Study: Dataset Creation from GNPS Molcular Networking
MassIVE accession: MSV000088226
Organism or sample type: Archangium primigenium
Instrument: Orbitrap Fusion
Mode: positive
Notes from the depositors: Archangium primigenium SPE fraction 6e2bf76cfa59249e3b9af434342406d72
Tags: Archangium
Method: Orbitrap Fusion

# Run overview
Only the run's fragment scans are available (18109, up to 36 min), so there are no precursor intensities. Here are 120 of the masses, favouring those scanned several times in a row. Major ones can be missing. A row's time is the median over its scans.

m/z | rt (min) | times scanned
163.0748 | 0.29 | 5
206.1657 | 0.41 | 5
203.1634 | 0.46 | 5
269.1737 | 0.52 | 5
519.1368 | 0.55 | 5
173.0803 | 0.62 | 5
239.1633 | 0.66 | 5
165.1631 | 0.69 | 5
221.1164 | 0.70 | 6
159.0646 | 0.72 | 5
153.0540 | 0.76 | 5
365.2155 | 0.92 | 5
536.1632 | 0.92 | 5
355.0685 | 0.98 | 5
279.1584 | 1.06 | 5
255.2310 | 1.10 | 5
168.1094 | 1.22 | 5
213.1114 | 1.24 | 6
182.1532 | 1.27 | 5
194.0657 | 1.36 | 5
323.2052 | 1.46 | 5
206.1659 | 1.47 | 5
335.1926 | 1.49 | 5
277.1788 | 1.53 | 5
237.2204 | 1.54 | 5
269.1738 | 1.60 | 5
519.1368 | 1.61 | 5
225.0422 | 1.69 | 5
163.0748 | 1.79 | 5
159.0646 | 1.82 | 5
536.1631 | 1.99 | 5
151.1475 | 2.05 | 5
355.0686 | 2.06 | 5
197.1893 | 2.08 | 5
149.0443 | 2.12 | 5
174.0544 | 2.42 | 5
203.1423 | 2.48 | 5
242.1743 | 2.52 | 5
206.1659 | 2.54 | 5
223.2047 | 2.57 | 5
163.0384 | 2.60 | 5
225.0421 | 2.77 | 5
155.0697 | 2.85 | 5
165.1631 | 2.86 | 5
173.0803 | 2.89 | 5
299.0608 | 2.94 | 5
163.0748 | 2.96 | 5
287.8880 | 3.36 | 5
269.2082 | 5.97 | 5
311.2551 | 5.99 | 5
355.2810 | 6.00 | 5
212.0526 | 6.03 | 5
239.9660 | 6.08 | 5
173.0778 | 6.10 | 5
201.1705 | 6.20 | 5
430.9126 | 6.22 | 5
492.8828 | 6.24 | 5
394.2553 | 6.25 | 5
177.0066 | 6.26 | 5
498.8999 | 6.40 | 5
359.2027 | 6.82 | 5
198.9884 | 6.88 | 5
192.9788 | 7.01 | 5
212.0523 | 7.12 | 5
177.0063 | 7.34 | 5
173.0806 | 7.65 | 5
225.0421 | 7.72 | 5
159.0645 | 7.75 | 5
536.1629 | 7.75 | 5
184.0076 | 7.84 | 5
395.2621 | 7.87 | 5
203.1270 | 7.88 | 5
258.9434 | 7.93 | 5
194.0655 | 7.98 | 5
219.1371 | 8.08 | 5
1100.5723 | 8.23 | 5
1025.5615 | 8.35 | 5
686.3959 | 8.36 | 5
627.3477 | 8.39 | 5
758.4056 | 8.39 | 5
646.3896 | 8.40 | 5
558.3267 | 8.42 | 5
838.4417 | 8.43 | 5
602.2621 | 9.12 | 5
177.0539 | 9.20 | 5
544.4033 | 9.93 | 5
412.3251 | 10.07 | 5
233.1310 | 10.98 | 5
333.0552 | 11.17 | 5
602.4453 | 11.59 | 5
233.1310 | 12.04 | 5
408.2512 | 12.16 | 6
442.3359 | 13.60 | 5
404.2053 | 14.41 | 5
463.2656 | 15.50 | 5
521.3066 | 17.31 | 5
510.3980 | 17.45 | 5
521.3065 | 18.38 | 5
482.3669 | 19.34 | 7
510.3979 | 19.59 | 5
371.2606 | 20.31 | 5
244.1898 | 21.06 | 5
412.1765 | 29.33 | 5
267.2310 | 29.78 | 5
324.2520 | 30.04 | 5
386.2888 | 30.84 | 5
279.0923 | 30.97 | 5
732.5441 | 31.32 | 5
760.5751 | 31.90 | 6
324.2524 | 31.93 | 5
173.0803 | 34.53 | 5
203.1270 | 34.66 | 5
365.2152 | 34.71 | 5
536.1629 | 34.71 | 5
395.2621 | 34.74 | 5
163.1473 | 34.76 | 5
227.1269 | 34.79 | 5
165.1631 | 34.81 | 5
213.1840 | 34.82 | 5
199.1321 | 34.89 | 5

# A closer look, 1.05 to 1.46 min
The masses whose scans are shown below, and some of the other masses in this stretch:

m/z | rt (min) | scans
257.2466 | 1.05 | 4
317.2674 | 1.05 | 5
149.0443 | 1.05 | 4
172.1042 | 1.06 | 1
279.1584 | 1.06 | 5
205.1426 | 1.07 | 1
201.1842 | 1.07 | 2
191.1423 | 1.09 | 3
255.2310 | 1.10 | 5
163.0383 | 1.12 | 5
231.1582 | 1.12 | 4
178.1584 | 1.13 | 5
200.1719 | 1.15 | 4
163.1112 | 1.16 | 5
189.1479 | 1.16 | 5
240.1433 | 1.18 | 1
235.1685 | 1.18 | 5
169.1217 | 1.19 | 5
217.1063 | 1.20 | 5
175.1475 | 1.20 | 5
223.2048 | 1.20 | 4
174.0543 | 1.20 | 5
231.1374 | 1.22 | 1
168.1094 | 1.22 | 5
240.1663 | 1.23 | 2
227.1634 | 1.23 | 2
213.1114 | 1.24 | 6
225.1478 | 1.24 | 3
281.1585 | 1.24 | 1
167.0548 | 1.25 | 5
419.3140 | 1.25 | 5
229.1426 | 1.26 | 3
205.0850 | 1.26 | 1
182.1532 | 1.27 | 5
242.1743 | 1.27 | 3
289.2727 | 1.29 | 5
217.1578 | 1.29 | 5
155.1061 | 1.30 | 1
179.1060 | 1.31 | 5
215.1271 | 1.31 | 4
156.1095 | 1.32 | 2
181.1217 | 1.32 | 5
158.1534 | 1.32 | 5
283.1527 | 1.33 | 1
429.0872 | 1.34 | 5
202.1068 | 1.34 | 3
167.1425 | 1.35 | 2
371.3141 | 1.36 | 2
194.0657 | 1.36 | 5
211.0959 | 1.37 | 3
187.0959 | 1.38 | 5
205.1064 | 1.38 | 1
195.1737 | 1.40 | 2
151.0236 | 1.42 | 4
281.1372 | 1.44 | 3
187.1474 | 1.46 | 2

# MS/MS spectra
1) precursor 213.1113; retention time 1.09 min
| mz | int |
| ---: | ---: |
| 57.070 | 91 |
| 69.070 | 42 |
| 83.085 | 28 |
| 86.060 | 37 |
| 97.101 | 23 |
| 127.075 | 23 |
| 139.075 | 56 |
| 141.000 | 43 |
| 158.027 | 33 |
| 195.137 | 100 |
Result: Likely formula C11H16O4 ([M+H]+, ion C11H17O4+). Confidence 0.96.
Fragment ions: 57.070 C4H9+ loss of C7H8O4 | 69.070 C5H9+ loss of C6H8O4 | 83.085 C6H11+ loss of C5H6O4 | 97.101 C7H13+ loss of C4H4O4 | 127.075 C7H11O2+ loss of C4H6O2 | 139.075 C8H11O2+ loss of C3H6O2

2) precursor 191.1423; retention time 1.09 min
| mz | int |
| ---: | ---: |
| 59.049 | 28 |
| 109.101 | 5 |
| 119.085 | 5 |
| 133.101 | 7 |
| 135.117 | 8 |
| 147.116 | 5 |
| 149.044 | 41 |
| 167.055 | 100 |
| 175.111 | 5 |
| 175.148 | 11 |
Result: Ion formula probably C13H19O+. Much of the strong signal is not assigned to this ion.

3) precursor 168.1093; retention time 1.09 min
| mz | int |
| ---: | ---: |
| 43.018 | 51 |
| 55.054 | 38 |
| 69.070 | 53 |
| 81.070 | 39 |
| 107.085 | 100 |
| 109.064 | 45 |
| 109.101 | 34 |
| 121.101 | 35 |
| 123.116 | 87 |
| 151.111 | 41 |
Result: Likely formula C10H14O2 ([M+H]+, ion C10H15O2+). The selected precursor is its M+1 isotope peak. Confidence 0.89.

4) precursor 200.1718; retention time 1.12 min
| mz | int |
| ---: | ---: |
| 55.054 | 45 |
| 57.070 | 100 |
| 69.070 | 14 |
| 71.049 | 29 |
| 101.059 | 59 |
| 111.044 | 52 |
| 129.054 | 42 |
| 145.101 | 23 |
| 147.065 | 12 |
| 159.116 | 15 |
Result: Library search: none. No formula scored well.

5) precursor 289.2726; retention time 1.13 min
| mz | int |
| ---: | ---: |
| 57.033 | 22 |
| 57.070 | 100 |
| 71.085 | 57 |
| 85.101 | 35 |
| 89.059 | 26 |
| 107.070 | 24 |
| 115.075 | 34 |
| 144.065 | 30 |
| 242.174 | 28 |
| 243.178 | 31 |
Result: Ion formula probably C17H37O3+. Confidence 0.57.
Fragment ions: 57.033 C3H5O+ | 57.070 C4H9+ | 71.085 C5H11+ | 85.101 C6H13+ | 107.070 C4H11O3+ loss of C13H26 | 115.075 C6H11O2+

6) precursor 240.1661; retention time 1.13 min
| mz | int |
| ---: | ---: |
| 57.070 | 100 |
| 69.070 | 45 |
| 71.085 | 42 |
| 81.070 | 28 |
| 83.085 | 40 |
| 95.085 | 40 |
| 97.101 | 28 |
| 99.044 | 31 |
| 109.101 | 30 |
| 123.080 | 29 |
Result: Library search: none. No formula scored well. By mass alone: 97.101 C7H13+, 83.085 C6H11+, 71.085 C5H11+, 69.070 C5H9+, 57.070 C4H9+.

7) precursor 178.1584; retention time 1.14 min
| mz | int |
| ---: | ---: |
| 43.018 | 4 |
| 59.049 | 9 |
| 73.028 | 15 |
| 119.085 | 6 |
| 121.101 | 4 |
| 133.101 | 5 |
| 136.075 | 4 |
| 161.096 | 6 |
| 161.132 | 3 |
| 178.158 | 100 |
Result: Likely formula C12H19N ([M+H]+, ion C12H20N+).

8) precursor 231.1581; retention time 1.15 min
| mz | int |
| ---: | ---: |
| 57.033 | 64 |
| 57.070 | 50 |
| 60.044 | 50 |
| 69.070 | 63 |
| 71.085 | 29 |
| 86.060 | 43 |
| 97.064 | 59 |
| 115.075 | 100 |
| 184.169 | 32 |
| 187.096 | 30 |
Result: Likely formula C12H22O4 ([M+H]+, ion C12H23O4+). Confidence 0.78.
Fragment ions: 57.033 C3H5O+ loss of C9H18O3 | 57.070 C4H9+ loss of C8H14O4 | 69.070 C5H9+ loss of C7H14O4 | 71.085 C5H11+ loss of C7H12O4 | 97.064 C6H9O+ loss of C6H14O3 | 115.075 C6H11O2+ loss of C6H12O2 | 187.096 C9H15O4+ loss of C3H8

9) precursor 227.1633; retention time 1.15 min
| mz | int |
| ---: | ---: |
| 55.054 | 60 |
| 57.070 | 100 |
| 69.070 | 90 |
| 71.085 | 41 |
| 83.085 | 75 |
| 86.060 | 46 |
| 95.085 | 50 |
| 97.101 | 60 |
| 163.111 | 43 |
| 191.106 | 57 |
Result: Likely formula C13H22O3 ([M+H]+, ion C13H23O3+). Confidence 0.83.
Fragment ions: 55.054 C4H7+ loss of C9H16O3 | 57.070 C4H9+ loss of C9H14O3 | 69.070 C5H9+ loss of C8H14O3 | 71.085 C5H11+ loss of C8H12O3 | 83.085 C6H11+ loss of C7H12O3 | 95.085 C7H11+ loss of C6H12O3 | 97.101 C7H13+ loss of C6H10O3 | 163.111 C11H15O+

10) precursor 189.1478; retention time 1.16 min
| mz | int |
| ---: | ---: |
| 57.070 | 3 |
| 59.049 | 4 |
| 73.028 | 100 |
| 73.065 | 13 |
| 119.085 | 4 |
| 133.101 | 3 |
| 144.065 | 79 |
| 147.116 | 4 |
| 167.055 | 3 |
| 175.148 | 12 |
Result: Likely formula C10H20O3 ([M+H]+, ion C10H21O3+). Confidence 0.97.
Fragment ions: 73.028 C3H5O2+ loss of C7H16O | 73.065 C4H9O+ loss of C6H12O2

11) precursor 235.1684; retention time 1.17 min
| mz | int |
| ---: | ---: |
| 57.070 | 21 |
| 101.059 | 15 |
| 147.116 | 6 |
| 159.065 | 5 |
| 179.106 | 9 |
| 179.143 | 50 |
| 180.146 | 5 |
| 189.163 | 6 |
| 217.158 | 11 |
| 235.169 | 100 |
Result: Ion formula C15H23O2+; adduct and structure open. Confidence 1.00.
Fragment ions: 57.070 C4H9+ loss of C11H14O2 | 101.059 C5H9O2+ loss of C10H14 | 147.116 C11H15+ loss of C4H8O2 | 179.106 C11H15O2+ loss of C4H8 | 179.143 C12H19O+ loss of C3H4O | 189.163 C14H21+ loss of CH2O2 | 217.158 C15H21O+ loss of H2O | 235.169 precursor

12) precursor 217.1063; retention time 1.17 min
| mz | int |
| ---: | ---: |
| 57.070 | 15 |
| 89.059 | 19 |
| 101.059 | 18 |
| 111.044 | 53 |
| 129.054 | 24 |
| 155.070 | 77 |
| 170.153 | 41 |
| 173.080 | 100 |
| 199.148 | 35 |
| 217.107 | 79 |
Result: [M+H]+ of C10H16O5; a weak lead is Lactone G (AA-DEG), O=C1CCCCC(=O)OCCOCCO1 or something close to it. Confidence 0.53.
Chance of each structure for C10H16O5 [M+H]+: Lactone G (AA-DEG), O=C1CCCCC(=O)OCCOCCO1: 25% | something else: 75%
Fragment ions: 57.070 C4H9+ loss of C6H8O5 | 89.059 C4H9O2+ loss of C6H8O3 | 101.059 C5H9O2+ loss of C5H8O3 | 111.044 C6H7O2+ loss of C4H10O3 | 129.054 C6H9O3+ loss of C4H8O2 | 155.070 C8H11O3+ loss of C2H6O2 | 173.080 C8H13O4+ loss of C2H4O | 217.107 precursor

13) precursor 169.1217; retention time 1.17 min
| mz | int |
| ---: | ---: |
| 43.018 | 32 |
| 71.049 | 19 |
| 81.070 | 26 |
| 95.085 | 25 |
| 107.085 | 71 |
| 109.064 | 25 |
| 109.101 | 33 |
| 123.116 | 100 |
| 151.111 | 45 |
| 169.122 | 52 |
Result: Likely formula C10H16O2 ([M+H]+, ion C10H17O2+). Confidence 0.93.
Fragment ions: 43.018 C2H3O+ loss of C8H14O | 71.049 C4H7O+ loss of C6H10O | 81.070 C6H9+ loss of C4H8O2 | 95.085 C7H11+ loss of C3H6O2 | 107.085 C8H11+ loss of C2H6O2 | 109.064 C7H9O+ loss of C3H8O | 109.101 C8H13+ loss of C2H4O2 | 123.116 C9H15+ loss of CH2O2 | 151.111 C10H15O+ loss of H2O | 169.122 precursor

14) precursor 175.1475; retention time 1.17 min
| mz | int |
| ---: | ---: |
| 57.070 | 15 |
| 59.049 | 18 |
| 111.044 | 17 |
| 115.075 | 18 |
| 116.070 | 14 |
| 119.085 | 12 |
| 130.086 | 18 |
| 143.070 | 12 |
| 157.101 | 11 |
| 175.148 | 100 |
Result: Ion formula probably C13H19+. This spectrum alone may not be enough to confirm it.

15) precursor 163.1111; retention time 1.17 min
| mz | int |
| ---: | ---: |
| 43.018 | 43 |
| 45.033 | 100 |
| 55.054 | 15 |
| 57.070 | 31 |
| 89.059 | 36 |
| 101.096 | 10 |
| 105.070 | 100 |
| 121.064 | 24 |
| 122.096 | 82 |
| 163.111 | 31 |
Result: Ion formula C11H15O+; adduct and structure open. Confidence 0.99.
Fragment ions: 43.018 C2H3O+ loss of C9H12 | 45.033 C2H5O+ loss of C9H10 | 55.054 C4H7+ loss of C7H8O | 57.070 C4H9+ loss of C7H6O | 105.070 C8H9+ loss of C3H6O | 121.064 C8H9O+ loss of C3H6 | 163.111 precursor

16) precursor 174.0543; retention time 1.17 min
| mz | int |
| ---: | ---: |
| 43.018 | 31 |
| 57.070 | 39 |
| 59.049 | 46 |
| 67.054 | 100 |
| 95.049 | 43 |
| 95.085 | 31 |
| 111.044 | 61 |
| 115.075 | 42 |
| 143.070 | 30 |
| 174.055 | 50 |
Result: Ion formula probably C10H8NO2+.

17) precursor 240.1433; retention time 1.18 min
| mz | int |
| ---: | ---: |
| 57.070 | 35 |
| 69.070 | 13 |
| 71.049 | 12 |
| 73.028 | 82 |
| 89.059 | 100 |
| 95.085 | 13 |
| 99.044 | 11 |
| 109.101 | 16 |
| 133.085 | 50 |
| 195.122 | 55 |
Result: Ion formula C9H22NO6+; adduct and structure open. Confidence 1.00.
Fragment ions: 57.070 C4H9+ loss of C5H13NO6 | 69.070 C5H9+ | 71.049 C4H7O+ | 73.028 C3H5O2+ | 89.059 C4H9O2+ loss of C5H13NO4 | 95.085 C7H11+ | 99.044 C5H7O2+ | 109.101 C8H13+ | 195.122 C8H19O5+ loss of CH3NO

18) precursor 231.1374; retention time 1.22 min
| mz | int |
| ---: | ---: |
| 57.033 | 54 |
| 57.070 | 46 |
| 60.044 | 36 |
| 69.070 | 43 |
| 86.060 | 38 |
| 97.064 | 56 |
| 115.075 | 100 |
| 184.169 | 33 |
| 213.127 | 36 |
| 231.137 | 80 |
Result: Ion formula C15H19O2+; adduct and structure open. Confidence 1.00.
Fragment ions: 57.033 C3H5O+ loss of C12H14O | 57.070 C4H9+ loss of C11H10O2 | 69.070 C5H9+ loss of C10H10O2 | 97.064 C6H9O+ loss of C9H10O | 115.075 C6H11O2+ loss of C9H8 | 213.127 C15H17O+ loss of H2O | 231.137 precursor

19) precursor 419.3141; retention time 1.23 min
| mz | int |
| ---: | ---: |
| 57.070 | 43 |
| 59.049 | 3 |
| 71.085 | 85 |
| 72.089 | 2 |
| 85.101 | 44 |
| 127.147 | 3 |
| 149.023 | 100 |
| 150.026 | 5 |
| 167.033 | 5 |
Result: Precursor ion composition C26H43O4+; no structure assigned.
Fragment ions: 57.070 C4H9+ | 71.085 C5H11+ | 85.101 C6H13+ | 149.023 C8H5O3+ | 167.033 C8H7O4+

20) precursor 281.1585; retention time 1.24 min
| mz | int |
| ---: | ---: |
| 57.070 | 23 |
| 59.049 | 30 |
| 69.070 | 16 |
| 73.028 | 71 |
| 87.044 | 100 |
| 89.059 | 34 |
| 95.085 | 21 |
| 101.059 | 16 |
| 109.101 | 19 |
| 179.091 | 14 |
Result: Ion formula probably C12H25O7+. Confidence 0.81.
Fragment ions: 57.070 C4H9+ | 59.049 C3H7O+ | 69.070 C5H9+ | 73.028 C3H5O2+ | 87.044 C4H7O2+ loss of C8H18O5 | 89.059 C4H9O2+ loss of C8H16O5 | 95.085 C7H11+ | 101.059 C5H9O2+ loss of C7H16O5 | 109.101 C8H13+ | 179.091 C7H15O5+ loss of C5H10O2

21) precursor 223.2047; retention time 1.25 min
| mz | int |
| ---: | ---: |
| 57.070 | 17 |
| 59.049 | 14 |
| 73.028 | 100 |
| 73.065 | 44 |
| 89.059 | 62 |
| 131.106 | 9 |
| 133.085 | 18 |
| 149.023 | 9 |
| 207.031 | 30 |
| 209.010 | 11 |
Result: Likely formula C15H26O ([M+H]+, ion C15H27O+). Much of the strong signal is not assigned to this ion.

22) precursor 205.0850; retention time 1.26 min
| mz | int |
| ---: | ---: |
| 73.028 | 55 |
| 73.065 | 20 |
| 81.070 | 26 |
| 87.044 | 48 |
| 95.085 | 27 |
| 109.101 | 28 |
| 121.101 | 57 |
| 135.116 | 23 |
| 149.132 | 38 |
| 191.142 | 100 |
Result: Ion formula C12H13O3+; adduct and structure open. This ion alone may not settle the call.

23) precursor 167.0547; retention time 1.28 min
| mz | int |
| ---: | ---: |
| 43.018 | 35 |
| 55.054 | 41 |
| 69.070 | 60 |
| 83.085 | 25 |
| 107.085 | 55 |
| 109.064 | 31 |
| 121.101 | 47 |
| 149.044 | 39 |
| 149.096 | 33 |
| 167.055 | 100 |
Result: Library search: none. No formula scored well. Mass differences fit H2O to 149.044. By mass alone: 43.018 C2H3O+.

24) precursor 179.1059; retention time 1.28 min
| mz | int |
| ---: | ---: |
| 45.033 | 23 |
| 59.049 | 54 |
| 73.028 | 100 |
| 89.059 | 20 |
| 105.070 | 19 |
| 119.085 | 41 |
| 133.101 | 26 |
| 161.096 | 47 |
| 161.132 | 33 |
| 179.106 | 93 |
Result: Ion formula C11H15O2+; adduct and structure open. Confidence 1.00.
Fragment ions: 45.033 C2H5O+ loss of C9H10O | 59.049 C3H7O+ loss of C8H8O | 73.028 C3H5O2+ loss of C8H10 | 105.070 C8H9+ loss of C3H6O2 | 119.085 C9H11+ loss of C2H4O2 | 161.096 C11H13O+ loss of H2O | 179.106 precursor

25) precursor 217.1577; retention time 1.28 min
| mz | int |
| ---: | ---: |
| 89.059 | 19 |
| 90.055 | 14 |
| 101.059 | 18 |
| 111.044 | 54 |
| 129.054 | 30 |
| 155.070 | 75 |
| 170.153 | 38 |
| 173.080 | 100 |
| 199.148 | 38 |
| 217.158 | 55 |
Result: Ion formula probably C15H21O+. Much of the strong signal is not assigned to this ion.

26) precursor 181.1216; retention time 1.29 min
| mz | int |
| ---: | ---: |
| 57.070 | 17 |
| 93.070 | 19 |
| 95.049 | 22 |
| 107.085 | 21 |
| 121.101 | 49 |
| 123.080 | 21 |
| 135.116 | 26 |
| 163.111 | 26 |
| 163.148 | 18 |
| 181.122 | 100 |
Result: Ion formula C11H17O2+; adduct and structure open. Confidence 1.00.
Fragment ions: 57.070 C4H9+ loss of C7H8O2 | 93.070 C7H9+ loss of C4H8O2 | 95.049 C6H7O+ loss of C5H10O | 107.085 C8H11+ loss of C3H6O2 | 121.101 C9H13+ loss of C2H4O2 | 123.080 C8H11O+ loss of C3H6O | 135.116 C10H15+ loss of CH2O2 | 163.111 C11H15O+ loss of H2O | 181.122 precursor

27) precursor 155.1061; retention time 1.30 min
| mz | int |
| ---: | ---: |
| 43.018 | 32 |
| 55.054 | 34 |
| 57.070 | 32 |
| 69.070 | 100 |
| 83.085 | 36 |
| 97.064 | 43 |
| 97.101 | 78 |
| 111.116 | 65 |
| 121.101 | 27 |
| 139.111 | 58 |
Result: Ion formula C9H15O2+; adduct and structure open. Confidence 1.00.
Fragment ions: 43.018 C2H3O+ loss of C7H12O | 55.054 C4H7+ loss of C5H8O2 | 57.070 C4H9+ loss of C5H6O2 | 69.070 C5H9+ loss of C4H6O2 | 83.085 C6H11+ loss of C3H4O2 | 97.064 C6H9O+ loss of C3H6O | 97.101 C7H13+ loss of C2H2O2 | 111.116 C8H15+ loss of CO2

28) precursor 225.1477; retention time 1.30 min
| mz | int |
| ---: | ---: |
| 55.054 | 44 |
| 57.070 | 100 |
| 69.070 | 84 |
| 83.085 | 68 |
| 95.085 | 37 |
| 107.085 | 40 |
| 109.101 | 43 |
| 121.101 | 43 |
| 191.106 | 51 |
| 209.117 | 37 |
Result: Likely formula C13H20O3 ([M+H]+, ion C13H21O3+). Confidence 0.78.
Fragment ions: 55.054 C4H7+ loss of C9H14O3 | 57.070 C4H9+ loss of C9H12O3 | 69.070 C5H9+ loss of C8H12O3 | 83.085 C6H11+ loss of C7H10O3 | 95.085 C7H11+ loss of C6H10O3 | 107.085 C8H11+ loss of C5H10O3 | 109.101 C8H13+ loss of C5H8O3 | 121.101 C9H13+ loss of C4H8O3 | 191.106 C12H15O2+ | 209.117 C12H17O3+ loss of CH4

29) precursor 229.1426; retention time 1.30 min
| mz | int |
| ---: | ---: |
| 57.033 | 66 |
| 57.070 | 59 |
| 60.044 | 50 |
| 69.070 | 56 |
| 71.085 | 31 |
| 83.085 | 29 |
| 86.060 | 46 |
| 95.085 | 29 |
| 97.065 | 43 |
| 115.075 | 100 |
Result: Ion formula C12H21O4+; adduct and structure open. Confidence 0.97.
Fragment ions: 57.033 C3H5O+ loss of C9H16O3 | 57.070 C4H9+ loss of C8H12O4 | 69.070 C5H9+ loss of C7H12O4 | 71.085 C5H11+ loss of C7H10O4 | 83.085 C6H11+ loss of C6H10O4 | 95.085 C7H11+ loss of C5H10O4 | 97.065 C6H9O+ loss of C6H12O3 | 115.075 C6H11O2+ loss of C6H10O2

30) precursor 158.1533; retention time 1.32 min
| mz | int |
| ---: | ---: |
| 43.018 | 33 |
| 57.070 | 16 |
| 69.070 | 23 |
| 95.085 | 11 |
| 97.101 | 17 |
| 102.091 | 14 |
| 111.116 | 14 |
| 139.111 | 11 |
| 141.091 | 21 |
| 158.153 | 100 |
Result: Likely formula C9H19NO ([M+H]+, ion C9H20NO+). Confidence 0.98.
Fragment ions: 43.018 C2H3O+ loss of C7H17N | 57.070 C4H9+ loss of C5H11NO | 69.070 C5H9+ loss of C4H11NO | 95.085 C7H11+ | 97.101 C7H13+ loss of C2H7NO | 102.091 C5H12NO+ loss of C4H8 | 111.116 C8H15+ loss of CH5NO | 158.153 precursor

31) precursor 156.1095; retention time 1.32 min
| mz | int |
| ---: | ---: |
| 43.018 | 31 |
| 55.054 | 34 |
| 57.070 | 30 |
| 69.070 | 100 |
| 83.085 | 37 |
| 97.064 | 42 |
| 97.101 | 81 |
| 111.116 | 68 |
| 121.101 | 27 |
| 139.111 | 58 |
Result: Likely formula C9H14O2 ([M+H]+, ion C9H15O2+). The selected precursor is its M+1 isotope peak. Confidence 0.91.

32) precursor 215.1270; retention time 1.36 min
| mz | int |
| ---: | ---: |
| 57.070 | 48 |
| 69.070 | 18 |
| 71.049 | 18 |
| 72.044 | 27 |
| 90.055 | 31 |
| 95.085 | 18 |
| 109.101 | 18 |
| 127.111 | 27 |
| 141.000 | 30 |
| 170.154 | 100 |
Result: Likely formula C11H18O4 ([M+H]+, ion C11H19O4+).

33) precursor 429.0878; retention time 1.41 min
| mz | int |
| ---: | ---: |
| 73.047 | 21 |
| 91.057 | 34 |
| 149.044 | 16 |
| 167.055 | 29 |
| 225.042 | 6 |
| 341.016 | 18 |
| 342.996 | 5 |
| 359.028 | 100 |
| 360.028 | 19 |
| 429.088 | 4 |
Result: Likely siloxane background ion. Confidence 0.95.

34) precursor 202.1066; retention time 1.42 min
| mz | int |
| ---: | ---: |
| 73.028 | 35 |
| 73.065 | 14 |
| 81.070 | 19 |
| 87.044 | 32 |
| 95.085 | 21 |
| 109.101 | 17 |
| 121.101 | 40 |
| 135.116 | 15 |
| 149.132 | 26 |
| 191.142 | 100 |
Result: Ion formula probably C9H16NO4+. This ion alone may not settle the call.

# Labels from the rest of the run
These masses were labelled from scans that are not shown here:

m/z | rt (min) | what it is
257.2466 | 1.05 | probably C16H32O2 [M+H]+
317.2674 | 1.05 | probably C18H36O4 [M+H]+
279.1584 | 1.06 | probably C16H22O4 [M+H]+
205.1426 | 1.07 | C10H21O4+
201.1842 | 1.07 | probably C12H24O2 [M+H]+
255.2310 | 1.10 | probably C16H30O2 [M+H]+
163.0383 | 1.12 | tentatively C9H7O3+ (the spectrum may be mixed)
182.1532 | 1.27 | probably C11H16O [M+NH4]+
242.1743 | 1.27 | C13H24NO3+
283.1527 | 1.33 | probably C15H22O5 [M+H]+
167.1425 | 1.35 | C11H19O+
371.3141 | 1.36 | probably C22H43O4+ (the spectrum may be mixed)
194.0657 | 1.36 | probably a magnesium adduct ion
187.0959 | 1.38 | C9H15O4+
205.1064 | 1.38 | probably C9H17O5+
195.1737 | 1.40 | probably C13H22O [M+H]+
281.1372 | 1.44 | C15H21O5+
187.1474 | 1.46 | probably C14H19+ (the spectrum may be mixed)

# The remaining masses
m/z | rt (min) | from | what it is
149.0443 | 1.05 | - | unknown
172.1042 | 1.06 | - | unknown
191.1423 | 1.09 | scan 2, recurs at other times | tentatively C13H19O+ (the spectrum may be mixed) (perhaps background, or a peak's tail)
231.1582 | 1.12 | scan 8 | probably C12H22O4 [M+H]+
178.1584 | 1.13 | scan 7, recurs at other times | probably C12H19N [M+H]+ (perhaps background, or a peak's tail)
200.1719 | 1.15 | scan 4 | unknown
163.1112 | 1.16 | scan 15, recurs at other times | C11H15O+ (perhaps background, or a peak's tail)
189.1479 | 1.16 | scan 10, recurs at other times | probably C10H20O3 [M+H]+ (perhaps background, or a peak's tail)
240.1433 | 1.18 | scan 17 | C9H22NO6+
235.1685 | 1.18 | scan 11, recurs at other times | C15H23O2+ (perhaps background, or a peak's tail)
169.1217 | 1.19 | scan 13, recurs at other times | probably C10H16O2 [M+H]+ (perhaps background, or a peak's tail)
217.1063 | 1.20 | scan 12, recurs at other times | tentatively Lactone G (AA-DEG) or an isomer, C10H16O5 [M+H]+, usually a lab contaminant (perhaps background, or a peak's tail)
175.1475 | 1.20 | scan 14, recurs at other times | tentatively C13H19+ (perhaps background, or a peak's tail)
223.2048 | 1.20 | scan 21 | probably C15H26O [M+H]+ (the spectrum may be mixed)
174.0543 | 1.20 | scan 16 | tentatively C10H8NO2+
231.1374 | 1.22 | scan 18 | C15H19O2+
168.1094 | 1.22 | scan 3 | perhaps an isotope peak of C10H15O2+
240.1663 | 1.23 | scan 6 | unknown
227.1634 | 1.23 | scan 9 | probably C13H22O3 [M+H]+
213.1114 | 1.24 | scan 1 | probably C11H16O4 [M+H]+
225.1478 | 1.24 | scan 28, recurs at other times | probably C13H20O3 [M+H]+ (perhaps background, or a peak's tail)
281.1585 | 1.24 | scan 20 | tentatively C12H25O7+
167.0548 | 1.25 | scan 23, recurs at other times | unknown (perhaps background, or a peak's tail)
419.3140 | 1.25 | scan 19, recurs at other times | C26H43O4+ (perhaps background, or a peak's tail)
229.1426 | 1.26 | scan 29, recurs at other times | C12H21O4+ (perhaps background, or a peak's tail)
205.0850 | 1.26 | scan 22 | probably C12H13O3+
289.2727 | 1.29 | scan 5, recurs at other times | tentatively C17H37O3+ (perhaps background, or a peak's tail)
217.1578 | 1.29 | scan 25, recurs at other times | tentatively C15H21O+ (the spectrum may be mixed) (perhaps background, or a peak's tail)
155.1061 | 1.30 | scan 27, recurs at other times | C9H15O2+ (perhaps background, or a peak's tail)
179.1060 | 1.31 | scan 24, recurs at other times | C11H15O2+ (perhaps background, or a peak's tail)
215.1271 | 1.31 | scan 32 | probably C11H18O4 [M+H]+
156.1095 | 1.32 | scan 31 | perhaps an isotope peak of C9H15O2+
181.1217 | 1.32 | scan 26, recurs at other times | C11H17O2+ (perhaps background, or a peak's tail)
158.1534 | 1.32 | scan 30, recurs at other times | probably C9H19NO [M+H]+ (perhaps background, or a peak's tail)
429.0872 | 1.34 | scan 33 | probably a siloxane background ion
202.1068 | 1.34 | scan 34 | tentatively C9H16NO4+
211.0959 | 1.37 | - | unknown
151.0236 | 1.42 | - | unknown